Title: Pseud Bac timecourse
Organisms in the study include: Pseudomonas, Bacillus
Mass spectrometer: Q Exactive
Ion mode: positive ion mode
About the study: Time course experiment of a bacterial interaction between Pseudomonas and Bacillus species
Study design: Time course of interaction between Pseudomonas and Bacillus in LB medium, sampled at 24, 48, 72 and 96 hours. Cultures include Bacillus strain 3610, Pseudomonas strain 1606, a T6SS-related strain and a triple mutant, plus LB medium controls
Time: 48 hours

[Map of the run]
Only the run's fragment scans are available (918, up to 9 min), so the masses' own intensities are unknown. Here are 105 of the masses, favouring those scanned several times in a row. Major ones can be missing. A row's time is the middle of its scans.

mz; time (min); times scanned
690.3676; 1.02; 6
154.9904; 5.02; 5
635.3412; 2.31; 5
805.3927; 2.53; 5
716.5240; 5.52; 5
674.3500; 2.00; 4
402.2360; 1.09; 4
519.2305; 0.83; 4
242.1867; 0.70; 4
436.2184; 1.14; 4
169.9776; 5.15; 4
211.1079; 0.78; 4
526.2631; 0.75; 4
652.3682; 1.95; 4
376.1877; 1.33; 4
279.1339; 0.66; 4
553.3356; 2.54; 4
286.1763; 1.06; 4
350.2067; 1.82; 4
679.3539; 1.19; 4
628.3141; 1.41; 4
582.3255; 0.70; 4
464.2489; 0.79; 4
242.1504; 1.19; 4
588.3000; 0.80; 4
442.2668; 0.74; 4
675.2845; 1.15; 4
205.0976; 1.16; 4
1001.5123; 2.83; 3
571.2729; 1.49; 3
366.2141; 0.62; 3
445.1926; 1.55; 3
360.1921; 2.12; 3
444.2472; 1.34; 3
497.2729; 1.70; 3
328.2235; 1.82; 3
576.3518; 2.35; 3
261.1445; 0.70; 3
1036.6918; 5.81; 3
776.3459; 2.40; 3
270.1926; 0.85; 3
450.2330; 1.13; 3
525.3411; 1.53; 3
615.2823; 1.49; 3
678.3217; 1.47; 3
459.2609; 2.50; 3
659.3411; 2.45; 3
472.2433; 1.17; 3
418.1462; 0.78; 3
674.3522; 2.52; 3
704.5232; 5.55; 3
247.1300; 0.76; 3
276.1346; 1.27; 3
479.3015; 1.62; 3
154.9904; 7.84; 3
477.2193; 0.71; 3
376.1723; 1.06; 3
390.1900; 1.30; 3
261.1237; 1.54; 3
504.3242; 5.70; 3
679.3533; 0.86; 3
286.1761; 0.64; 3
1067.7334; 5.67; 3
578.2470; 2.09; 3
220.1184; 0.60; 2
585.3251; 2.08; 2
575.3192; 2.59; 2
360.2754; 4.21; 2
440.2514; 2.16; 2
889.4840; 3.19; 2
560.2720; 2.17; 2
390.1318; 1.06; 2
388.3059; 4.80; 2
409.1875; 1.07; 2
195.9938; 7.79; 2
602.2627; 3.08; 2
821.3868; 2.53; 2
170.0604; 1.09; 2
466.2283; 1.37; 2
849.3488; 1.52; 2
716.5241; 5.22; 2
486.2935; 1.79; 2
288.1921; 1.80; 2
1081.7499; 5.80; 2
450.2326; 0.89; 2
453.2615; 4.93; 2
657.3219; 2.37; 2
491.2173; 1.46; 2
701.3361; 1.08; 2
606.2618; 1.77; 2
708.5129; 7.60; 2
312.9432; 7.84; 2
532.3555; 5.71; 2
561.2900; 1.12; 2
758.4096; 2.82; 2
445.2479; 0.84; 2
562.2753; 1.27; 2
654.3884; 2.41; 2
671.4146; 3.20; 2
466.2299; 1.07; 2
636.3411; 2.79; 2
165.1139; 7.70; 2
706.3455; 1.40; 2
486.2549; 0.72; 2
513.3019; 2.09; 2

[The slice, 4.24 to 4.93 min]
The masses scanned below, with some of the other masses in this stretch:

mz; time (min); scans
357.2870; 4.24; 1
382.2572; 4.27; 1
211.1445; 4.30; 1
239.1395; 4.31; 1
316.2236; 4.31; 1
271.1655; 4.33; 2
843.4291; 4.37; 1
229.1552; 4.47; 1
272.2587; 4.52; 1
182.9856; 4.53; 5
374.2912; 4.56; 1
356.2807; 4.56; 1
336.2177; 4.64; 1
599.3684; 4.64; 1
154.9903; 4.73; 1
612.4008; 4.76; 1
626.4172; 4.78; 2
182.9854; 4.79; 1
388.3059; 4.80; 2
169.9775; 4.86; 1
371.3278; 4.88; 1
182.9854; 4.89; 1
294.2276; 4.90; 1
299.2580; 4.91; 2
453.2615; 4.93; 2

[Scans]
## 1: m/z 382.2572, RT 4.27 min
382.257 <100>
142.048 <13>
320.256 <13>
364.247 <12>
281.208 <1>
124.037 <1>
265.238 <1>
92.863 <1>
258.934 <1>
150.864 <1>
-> Likely formula C19H37NO5 ([M+Na]+, ion C19H37NNaO5+). Class: Carboxylic acids and derivatives.
Possible structures for C19H37NO5 [M+Na]+ (probability):
  CCCCCCCCCCCCC(O)CC(=O)NC(C(=O)O)C(C)O (in silico) 0.14
  not listed 0.86

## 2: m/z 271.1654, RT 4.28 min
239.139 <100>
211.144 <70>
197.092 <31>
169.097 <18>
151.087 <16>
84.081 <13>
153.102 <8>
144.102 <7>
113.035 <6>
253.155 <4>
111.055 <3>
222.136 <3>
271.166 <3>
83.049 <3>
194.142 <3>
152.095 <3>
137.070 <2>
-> Assigned ions: 239.139 C12H19N2O3+, 211.144 C11H19N2O2+, 197.092 C9H13N2O3+, 169.097 C8H13N2O2+. The ion is C13H23N2O4+. Class: Carboxylic acids and derivatives.

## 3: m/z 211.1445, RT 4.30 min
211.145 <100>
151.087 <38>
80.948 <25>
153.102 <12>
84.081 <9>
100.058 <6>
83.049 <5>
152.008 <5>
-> The ion is C11H19N2O2+. Possibly formed in the source.

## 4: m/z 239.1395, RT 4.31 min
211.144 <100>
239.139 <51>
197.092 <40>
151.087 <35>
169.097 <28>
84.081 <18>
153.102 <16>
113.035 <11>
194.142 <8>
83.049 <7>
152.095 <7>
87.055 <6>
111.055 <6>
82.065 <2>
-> Mass differences fit CO to 211.144, C3H6 to 197.092. Peaks explained: 211.144 C11H19N2O2+, 197.092 C9H13N2O3+, 151.087 C8H11N2O+. Likely formula C12H18N2O3 ([M+H]+, ion C12H19N2O3+).
Possible structures (probability):
  Flutimide, CC(C)C=C1N=C(CC(C)C)C(=O)N(O)C1=O as [M+H]+ 0.38
  CC(C)CC1=[N+]([O-])C(=O)C(CC(C)C)N(O)C1=O as [M+H-H2O]+ 0.06
  not listed 0.56

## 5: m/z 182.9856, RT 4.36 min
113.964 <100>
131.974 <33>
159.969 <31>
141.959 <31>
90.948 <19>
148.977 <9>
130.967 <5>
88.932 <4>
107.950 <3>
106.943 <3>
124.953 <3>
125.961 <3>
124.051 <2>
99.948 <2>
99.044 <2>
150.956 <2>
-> Reads as inorganic or metal-containing ion.

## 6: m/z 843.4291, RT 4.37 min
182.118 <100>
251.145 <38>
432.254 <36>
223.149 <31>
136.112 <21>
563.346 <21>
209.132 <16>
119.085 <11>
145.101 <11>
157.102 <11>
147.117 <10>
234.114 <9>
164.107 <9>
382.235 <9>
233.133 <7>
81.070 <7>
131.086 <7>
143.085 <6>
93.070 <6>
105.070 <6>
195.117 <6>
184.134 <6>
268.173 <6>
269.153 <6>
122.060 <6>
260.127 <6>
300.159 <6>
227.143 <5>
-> Best ion formula, uncertain: C44H63N2O14+.

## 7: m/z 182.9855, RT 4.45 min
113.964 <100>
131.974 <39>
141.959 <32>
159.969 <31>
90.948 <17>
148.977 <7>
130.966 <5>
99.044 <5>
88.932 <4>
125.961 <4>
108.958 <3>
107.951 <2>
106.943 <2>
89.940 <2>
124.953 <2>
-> Reads as inorganic or metal-containing ion.

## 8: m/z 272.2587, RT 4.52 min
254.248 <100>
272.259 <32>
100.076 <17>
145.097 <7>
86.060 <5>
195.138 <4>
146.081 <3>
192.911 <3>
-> Peaks explained: 254.248 C16H32NO+, 100.076 C5H10NO+. Likely formula C16H33NO2 ([M+H]+, ion C16H34NO2+).
Possible structures for C16H33NO2 [M+H]+ (probability):
  CCCCCCCCCCCCN1CCOC(O)C1 (in silico) 0.11
  not listed 0.89

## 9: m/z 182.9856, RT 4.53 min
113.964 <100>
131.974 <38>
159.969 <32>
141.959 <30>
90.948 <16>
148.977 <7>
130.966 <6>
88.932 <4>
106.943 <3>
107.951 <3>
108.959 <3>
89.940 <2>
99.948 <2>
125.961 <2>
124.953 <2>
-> Reads as inorganic or metal-containing ion.

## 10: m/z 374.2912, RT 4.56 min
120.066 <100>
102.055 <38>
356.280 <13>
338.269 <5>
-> Likely formula C20H39NO5 ([M+H]+, ion C20H40NO5+). Class: Carboxylic acids and derivatives.

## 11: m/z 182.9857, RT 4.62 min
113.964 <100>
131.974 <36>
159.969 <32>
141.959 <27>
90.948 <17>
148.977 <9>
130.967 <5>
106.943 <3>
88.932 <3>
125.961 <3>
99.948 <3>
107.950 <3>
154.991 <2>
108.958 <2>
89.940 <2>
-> Reads as inorganic or metal-containing ion.

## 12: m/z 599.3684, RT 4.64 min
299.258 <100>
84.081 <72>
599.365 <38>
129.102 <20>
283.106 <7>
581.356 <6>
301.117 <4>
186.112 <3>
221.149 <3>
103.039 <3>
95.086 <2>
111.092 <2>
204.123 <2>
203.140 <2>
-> Small ions: 129.102 C6H13N2O+, 84.081 C5H10N+.

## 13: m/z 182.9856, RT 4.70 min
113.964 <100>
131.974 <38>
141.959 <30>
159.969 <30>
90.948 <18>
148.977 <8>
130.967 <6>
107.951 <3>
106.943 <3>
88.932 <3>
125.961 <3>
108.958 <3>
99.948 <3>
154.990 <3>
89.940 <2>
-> Reads as inorganic or metal-containing ion.

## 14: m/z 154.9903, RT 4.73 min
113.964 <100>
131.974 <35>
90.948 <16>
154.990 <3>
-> Reads as inorganic or metal-containing ion.

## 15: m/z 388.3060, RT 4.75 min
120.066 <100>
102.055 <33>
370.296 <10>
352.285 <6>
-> Likely formula C21H41NO5 ([M+H]+, ion C21H42NO5+). Class: Carboxylic acids and derivatives.

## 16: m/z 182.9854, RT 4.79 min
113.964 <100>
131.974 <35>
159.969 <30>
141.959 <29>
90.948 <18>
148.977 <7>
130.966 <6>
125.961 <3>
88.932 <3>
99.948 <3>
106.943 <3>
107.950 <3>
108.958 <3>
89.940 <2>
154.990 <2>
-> Reads as inorganic or metal-containing ion.

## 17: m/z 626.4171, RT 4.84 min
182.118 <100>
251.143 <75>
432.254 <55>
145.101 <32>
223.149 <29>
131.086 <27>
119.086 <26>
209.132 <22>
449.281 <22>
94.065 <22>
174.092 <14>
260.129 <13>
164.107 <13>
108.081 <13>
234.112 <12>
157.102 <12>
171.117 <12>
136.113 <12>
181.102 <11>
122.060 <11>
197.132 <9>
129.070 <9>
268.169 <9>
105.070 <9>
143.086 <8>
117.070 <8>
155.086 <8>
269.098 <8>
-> Best ion formula, uncertain: C36H56N3O6+.

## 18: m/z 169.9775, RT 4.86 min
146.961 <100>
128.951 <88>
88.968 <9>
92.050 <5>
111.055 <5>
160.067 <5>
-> Reads as inorganic or metal-containing ion.

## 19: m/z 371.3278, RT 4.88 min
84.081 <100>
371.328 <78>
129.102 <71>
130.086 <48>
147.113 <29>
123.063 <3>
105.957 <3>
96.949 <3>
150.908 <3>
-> Assigned product ions: 147.113 C6H15N2O2+, 130.086 C6H12NO2+, 129.102 C6H13N2O+, 84.081 C5H10N+. The ion is C21H43N2O3+.

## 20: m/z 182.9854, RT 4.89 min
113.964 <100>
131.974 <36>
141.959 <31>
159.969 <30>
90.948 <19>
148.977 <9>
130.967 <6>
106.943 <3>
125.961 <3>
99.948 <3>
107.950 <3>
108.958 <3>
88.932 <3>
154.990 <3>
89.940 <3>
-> Reads as inorganic or metal-containing ion.

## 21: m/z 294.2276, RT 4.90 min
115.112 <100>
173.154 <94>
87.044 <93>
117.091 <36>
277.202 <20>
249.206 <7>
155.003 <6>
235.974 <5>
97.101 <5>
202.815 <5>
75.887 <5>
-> Assigned product ions: 277.202 C14H29O5+, 249.206 C13H29O4+, 173.154 C10H21O2+, 117.091 C6H13O2+, 115.112 C7H15O+, 87.044 C4H7O2+. Likely formula C14H28O5 ([M+NH4]+, ion C14H32NO5+).
Possible structures for C14H28O5 [M+NH4]+ (probability):
  2-[2-(2-butoxypropoxy)propoxy]propyl formate, CCCCOC(C)COC(C)COC(C)COC=O 0.09
  CCCCOCC(C)OCC(C)OCC(C)OC=O (in silico) 0.07
  CCCCOCCCOCCCOCCCOC=O (in silico) 0.03
  2-[2-(2-butan-2-yloxypropoxy)propoxy]propyl formate, CCC(C)OC(C)COC(C)COC(C)COC=O 0.03
  not listed 0.78

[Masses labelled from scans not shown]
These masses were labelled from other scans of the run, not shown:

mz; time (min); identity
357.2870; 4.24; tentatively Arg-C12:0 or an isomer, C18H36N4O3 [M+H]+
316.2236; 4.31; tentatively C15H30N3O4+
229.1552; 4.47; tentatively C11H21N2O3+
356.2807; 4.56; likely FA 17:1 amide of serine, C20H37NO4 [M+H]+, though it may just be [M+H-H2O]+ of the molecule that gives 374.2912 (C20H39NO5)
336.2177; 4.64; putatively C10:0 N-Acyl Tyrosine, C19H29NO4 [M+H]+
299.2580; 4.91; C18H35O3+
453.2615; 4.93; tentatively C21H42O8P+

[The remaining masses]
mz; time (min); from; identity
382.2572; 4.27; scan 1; probably C19H37NO5 [M+Na]+
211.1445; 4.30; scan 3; C11H19N2O2+
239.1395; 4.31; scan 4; probably C12H18N2O3 [M+H]+
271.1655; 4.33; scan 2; C13H23N2O4+
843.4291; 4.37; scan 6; tentatively C44H63N2O14+
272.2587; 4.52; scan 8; probably C16H33NO2 [M+H]+
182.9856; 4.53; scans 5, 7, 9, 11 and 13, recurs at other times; probably an inorganic or metal-containing ion (perhaps background, or a peak's tail)
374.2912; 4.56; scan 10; probably C20H39NO5 [M+H]+
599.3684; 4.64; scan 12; unknown
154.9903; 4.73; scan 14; probably an inorganic or metal-containing ion
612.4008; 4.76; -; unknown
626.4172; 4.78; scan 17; tentatively C36H56N3O6+
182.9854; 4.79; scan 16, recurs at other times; probably an inorganic or metal-containing ion (perhaps background, or a peak's tail)
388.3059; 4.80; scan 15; probably C21H41NO5 [M+H]+
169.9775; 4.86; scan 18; probably an inorganic or metal-containing ion
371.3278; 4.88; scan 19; C21H43N2O3+
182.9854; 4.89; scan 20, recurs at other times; probably an inorganic or metal-containing ion (perhaps background, or a peak's tail)
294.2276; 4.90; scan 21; probably C14H28O5 [M+NH4]+